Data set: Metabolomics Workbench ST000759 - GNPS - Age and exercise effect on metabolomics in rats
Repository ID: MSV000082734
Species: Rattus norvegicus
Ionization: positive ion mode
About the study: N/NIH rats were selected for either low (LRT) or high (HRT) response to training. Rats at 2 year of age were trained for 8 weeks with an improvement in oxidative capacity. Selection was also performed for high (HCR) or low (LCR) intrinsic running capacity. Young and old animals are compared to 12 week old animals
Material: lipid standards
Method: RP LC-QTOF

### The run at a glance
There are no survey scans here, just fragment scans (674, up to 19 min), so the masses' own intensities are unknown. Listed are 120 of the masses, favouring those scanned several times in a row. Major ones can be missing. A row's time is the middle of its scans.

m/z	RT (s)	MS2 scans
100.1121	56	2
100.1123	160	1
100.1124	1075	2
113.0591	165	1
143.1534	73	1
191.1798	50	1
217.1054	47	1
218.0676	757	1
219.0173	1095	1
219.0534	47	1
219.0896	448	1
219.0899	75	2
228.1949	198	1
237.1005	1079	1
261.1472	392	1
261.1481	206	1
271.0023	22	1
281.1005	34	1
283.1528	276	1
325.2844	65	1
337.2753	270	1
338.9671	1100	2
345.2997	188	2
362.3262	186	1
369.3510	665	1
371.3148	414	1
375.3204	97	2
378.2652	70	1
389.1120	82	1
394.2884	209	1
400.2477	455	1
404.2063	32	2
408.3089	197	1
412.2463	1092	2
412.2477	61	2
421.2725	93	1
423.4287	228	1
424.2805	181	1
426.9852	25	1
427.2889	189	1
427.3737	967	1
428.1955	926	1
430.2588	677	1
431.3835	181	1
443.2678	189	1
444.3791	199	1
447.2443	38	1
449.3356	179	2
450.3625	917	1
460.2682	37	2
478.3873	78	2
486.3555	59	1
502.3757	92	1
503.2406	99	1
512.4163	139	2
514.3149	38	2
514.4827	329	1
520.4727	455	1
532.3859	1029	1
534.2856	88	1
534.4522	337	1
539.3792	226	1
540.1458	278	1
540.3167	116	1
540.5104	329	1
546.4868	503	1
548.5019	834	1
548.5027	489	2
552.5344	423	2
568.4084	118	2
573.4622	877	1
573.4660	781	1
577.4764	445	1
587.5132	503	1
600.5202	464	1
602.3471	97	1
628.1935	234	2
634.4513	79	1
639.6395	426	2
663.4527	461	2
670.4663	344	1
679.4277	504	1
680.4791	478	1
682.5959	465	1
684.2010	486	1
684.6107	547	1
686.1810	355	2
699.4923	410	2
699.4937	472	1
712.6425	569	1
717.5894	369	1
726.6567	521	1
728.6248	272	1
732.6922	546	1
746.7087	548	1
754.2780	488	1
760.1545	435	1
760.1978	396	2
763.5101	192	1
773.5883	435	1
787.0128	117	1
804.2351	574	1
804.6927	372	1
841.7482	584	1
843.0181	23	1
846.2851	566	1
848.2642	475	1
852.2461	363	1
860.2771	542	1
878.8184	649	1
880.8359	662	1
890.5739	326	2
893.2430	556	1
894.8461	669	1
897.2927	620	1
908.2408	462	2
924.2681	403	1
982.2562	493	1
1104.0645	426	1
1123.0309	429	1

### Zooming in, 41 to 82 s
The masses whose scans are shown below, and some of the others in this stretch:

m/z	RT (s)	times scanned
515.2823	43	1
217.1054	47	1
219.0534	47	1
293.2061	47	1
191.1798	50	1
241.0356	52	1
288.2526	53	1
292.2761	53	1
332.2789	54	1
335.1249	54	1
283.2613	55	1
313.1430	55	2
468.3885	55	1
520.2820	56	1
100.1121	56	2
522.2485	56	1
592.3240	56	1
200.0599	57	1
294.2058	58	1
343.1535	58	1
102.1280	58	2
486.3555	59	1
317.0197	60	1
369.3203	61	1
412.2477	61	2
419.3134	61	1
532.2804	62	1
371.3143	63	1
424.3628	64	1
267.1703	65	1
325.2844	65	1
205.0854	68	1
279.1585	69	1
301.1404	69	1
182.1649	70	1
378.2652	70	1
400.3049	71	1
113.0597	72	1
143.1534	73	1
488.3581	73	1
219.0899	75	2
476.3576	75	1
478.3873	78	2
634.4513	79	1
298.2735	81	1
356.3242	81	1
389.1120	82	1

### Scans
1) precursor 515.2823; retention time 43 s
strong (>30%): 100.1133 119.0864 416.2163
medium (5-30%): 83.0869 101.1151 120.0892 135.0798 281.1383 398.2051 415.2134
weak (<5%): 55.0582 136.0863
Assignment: By mass alone: 100.1133 C6H14N+, 83.0869 C6H11+. No formula scored well. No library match.

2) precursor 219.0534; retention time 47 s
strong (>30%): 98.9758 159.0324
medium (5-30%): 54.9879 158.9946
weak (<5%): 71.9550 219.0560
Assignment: Likely metal adduct ion.

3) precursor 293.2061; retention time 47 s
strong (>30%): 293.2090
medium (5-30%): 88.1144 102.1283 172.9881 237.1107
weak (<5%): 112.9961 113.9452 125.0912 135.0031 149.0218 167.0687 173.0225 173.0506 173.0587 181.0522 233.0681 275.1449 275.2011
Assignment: Tentative composition C16H30NaO3+. This ion alone may not settle the call.

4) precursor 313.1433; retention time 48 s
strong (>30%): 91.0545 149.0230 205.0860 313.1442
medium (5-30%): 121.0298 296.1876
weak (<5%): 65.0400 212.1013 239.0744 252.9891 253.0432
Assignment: Likely Benzyl butyl phthalate, CCCCOC(=O)c1ccccc1C(=O)OCc1ccccc1 or a close isomer (C19H20O4, [M+H]+).
Structure candidates for C19H20O4 [M+H]+, most likely first:
  Benzyl butyl phthalate, CCCCOC(=O)c1ccccc1C(=O)OCc1ccccc1, p=0.45
  other, p=0.55
Peaks:
  m/z 313.1442 C19H21O4+ precursor
  m/z 205.0860 C12H13O3+
  m/z 149.0230 C8H5O3+
  m/z 121.0298 C7H5O2+
  m/z 91.0545 C7H7+

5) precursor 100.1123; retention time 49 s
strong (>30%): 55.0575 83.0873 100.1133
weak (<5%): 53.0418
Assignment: Composition C6H14N+; not identified further.

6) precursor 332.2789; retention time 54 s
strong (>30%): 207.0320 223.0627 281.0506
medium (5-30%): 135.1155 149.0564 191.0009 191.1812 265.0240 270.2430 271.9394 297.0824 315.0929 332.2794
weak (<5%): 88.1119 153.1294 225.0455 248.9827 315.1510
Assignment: Likely siloxane background ion.

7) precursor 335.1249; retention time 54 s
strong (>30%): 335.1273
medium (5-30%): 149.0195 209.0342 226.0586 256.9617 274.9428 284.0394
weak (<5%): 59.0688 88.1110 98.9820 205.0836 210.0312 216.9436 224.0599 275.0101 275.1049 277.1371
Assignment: Composition C19H20NaO4+; not identified further. This ion alone may not settle the call.

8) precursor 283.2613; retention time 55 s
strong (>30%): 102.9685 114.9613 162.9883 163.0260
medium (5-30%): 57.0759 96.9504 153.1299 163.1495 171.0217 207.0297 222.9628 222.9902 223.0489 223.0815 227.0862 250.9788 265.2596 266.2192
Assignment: Tentative composition C18H35O2+. Some main peaks are unassigned, so the spectrum may be mixed.

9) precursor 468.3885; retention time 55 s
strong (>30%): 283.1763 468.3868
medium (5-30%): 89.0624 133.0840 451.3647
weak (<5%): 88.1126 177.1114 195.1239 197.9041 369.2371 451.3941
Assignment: Tentatively Hexaethylene glycol monododecyl ether, CCCCCCCCCCCCOCCOCCOCCOCCOCCOCCO or a related isomer (C24H50O7, [M+NH4]+).
Structure candidates for C24H50O7 [M+NH4]+, most likely first:
  Hexaethylene glycol monododecyl ether, CCCCCCCCCCCCOCCOCCOCCOCCOCCOCCO, p=0.27
  CCCCCCCCCCC(C)OCCOCCOCCOCCOCCOCCO (in silico), p=0.04
  CCCCCCCC(CCCC)OCCOCCOCCOCCOCCOCCO, p=0.03
  other, p=0.66
Peaks:
  m/z 468.3868 C24H54NO7+ precursor
  m/z 451.3647 C24H51O7+
  m/z 283.1763 C12H27O7+
  m/z 195.1239 C8H19O5+

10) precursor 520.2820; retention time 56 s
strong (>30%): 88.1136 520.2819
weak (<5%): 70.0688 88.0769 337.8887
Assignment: By mass alone: 88.1136 C5H14N+, 88.0769 C4H10NO+. No formula scored well. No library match.

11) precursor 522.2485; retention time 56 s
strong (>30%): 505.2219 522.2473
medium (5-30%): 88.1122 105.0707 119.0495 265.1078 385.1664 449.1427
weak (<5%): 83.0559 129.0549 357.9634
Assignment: Losses from the precursor: NH3 to 505.2219. By mass alone: 88.1122 C5H14N+. Tentative formulas, best first: C30H36NO7+, score 0.47. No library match.

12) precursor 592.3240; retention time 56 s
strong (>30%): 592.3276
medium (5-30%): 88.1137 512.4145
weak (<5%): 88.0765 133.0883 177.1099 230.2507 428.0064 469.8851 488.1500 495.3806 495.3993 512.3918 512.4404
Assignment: By mass alone: 88.1137 C5H14N+, 88.0765 C4H10NO+. No formula scored well. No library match.

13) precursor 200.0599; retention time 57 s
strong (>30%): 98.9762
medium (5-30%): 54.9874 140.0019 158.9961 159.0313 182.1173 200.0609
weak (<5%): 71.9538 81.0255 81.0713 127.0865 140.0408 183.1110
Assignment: Reads as calcium adduct ion (CaC7H14NO3+).

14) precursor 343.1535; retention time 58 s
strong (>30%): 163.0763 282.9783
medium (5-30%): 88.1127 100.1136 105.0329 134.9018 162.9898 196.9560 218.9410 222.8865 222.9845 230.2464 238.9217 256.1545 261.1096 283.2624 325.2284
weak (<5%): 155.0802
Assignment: [M+H]+ of C20H22O5; best candidate, uncertain: Di(propylene glycol) dibenzoate, CC(COCC(C)OC(=O)c1ccccc1)OC(=O)c1ccccc1.

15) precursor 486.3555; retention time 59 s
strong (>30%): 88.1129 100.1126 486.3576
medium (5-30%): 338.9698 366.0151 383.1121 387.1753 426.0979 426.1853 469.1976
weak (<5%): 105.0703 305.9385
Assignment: By mass alone: 105.0703 C8H9+, 100.1126 C6H14N+, 88.1129 C5H14N+. Tentative formulas, best first: C30H48NO4+, score 0.11. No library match.

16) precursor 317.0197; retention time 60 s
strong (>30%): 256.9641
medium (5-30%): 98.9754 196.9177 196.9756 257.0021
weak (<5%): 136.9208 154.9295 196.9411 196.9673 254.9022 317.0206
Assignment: Likely inorganic or metal-containing ion.

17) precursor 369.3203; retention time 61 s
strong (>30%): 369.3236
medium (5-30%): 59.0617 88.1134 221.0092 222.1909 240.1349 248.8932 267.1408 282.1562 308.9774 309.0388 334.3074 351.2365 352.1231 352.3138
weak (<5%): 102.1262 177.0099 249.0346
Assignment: By mass alone: 102.1262 C6H16N+, 88.1134 C5H14N+, 59.0617 C2H7N2+. No formula scored well. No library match.

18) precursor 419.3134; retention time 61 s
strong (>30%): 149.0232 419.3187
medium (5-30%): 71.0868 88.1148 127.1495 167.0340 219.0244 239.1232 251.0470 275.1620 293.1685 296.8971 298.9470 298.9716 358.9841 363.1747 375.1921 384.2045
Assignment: Tentative composition C26H43O4+.

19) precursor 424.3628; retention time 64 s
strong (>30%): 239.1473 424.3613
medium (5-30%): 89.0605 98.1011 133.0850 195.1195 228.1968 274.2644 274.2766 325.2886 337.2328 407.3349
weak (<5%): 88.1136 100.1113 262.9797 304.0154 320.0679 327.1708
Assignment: Tentative composition C22H50NO6+.
Structure candidates for C22H46O6 [M+NH4]+, most likely first:
  Laureth-5, CCCCCCCCCCCCOCCOCCOCCOCCOCCO, p=0.37
  other, p=0.63
Peaks:
  m/z 424.3613 C22H50NO6+ precursor
  m/z 407.3349 C22H47O6+
  m/z 274.2766 C16H36NO2+
  m/z 239.1473 C10H23O6+
  m/z 228.1968 C13H26NO2+

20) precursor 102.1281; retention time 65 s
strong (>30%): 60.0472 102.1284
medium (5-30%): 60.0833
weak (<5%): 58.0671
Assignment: Tentative composition C6H16N+.

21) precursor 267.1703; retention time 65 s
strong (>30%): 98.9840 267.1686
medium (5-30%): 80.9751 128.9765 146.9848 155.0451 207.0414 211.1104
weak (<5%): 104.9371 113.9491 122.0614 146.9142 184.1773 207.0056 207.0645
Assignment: [M+H]+ of C12H27O4P, probably Tributyl phosphate, CCCCOP(=O)(OCCCC)OCCCC. Class: Organic phosphoric acids and derivatives.
Structure candidates for C12H27O4P [M+H]+, most likely first:
  Tributyl phosphate, CCCCOP(=O)(OCCCC)OCCCC, p=0.76
  Triisobutyl phosphate, CC(C)COP(=O)(OCC(C)C)OCC(C)C, p=0.06
  other, p=0.18
Peaks:
  m/z 267.1686 C12H28O4P+ precursor
  m/z 211.1104 C8H20O4P+
  m/z 155.0451 C4H12O4P+
  m/z 98.9840 H4O4P+
  m/z 80.9751 H2O3P+

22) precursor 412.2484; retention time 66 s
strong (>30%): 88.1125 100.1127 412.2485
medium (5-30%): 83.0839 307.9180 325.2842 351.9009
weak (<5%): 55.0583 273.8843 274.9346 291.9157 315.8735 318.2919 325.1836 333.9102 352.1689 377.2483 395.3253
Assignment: By mass alone: 100.1127 C6H14N+, 88.1125 C5H14N+, 83.0839 C6H11+. Tentative formulas, best first: C25H34NO4+, score 0.35. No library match.

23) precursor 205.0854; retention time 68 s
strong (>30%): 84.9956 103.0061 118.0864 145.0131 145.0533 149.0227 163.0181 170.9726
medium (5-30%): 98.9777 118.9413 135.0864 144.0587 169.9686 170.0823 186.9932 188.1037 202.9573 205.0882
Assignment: Composition C12H13O3+; not identified further. A better scan would help confirm this. Some main peaks are unassigned, so the spectrum may be mixed.

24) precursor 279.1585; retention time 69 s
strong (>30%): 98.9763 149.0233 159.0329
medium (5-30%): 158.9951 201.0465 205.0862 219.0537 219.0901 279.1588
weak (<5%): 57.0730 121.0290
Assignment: Reads as calcium adduct ion (CaC10H27N2O4+).

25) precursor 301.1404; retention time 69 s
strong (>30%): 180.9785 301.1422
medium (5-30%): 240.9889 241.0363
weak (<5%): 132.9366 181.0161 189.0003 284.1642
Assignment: Tentative composition C16H22NaO4+. This ion alone may not settle the call.

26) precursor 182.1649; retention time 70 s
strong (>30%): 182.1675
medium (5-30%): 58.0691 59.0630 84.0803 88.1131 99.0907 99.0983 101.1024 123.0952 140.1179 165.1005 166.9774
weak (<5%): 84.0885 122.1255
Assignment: Losses from the precursor: C3H6 to 140.1179. By mass alone: 99.0907 C5H11N2+, 88.1131 C5H14N+, 84.0803 C5H10N+. Possible markers: 84.0803 (lysine or pipecolate immonium). No formula scored well. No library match.

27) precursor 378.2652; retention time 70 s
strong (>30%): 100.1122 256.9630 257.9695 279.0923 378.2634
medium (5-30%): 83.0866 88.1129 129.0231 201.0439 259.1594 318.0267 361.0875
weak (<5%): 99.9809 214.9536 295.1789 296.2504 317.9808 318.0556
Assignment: C22H36NO4+; most likely C22H35NO4 as [M+H]+. No structure assigned. Some main peaks are unassigned, so the spectrum may be mixed.

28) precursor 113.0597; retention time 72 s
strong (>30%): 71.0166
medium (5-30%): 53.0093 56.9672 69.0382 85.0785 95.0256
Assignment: Tentative composition C6H9O2+. A better scan would help confirm this.

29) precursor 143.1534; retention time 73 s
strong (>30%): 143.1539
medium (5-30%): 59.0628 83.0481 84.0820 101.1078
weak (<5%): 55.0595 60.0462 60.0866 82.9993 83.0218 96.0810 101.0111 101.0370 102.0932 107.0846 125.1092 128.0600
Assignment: C8H19N2+; most likely C8H18N2 as [M+H]+. No structure assigned.
Structure candidates for C8H18N2 [M+H]+, most likely first:
  N,N'-di(propan-2-yl)ethene-1,2-diamine, CC(C)NC=CNC(C)C, p=0.06
  N,N'-di(propan-2-yl)ethanimidamide, CC(=NC(C)C)NC(C)C, p=0.06
  other, p=0.88
Peaks:
  m/z 143.1539 C8H19N2+ precursor
  m/z 101.1078 C5H13N2+
  m/z 84.0820 C5H10N+

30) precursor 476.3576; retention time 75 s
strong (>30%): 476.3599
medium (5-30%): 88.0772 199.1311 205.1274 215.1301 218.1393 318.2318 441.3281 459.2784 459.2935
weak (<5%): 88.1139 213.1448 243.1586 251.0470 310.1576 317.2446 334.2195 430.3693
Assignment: By mass alone: 88.0772 C4H10NO+. No formula scored well. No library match.

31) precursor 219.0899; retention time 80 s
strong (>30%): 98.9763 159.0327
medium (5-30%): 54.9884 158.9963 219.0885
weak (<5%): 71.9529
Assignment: Likely metal adduct ion.

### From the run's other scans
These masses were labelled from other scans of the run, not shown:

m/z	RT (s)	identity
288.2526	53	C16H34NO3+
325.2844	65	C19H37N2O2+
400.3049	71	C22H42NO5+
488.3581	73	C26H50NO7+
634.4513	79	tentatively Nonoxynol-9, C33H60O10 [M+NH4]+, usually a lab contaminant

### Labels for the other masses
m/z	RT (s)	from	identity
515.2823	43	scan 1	unknown
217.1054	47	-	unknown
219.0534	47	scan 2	probably a metal adduct ion
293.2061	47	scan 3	tentatively C16H30NaO3+
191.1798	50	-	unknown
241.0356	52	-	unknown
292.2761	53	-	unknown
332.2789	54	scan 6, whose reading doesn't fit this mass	unknown
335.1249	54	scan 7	probably C19H20NaO4+
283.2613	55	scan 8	tentatively C18H35O2+ (the spectrum may be mixed)
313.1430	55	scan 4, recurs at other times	likely Benzyl butyl phthalate or an isomer, C19H20O4 [M+H]+, usually a lab contaminant (perhaps background, or a peak's tail)
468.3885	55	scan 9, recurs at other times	tentatively Hexaethylene glycol monododecyl ether or an isomer, C24H50O7 [M+NH4]+, usually a lab contaminant (perhaps background, or a peak's tail)
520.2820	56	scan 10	unknown
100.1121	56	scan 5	probably C6H14N+
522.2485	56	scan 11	unknown
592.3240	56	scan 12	unknown
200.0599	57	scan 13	probably a calcium adduct ion
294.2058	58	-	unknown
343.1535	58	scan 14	tentatively Di(propylene glycol) dibenzoate, C20H22O5 [M+H]+, usually a lab contaminant
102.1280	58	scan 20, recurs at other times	tentatively C6H16N+ (perhaps background, or a peak's tail)
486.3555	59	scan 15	unknown
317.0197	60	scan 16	probably an inorganic or metal-containing ion
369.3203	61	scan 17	unknown
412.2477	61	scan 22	unknown
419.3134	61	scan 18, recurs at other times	tentatively C26H43O4+ (perhaps background, or a peak's tail)
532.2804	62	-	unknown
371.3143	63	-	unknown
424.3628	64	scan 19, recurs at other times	tentatively C22H50NO6+ (perhaps background, or a peak's tail)
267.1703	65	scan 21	likely Tributyl phosphate, C12H27O4P [M+H]+, usually a lab contaminant
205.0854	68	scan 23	probably C12H13O3+ (the spectrum may be mixed)
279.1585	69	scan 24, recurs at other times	probably a calcium adduct ion (perhaps background, or a peak's tail)
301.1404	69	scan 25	tentatively C16H22NaO4+
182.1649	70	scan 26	unknown
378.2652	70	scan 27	probably C22H35NO4 [M+H]+ (the spectrum may be mixed)
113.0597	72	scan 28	tentatively C6H9O2+
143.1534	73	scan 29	probably C8H18N2 [M+H]+
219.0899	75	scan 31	probably a metal adduct ion
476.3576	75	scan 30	unknown
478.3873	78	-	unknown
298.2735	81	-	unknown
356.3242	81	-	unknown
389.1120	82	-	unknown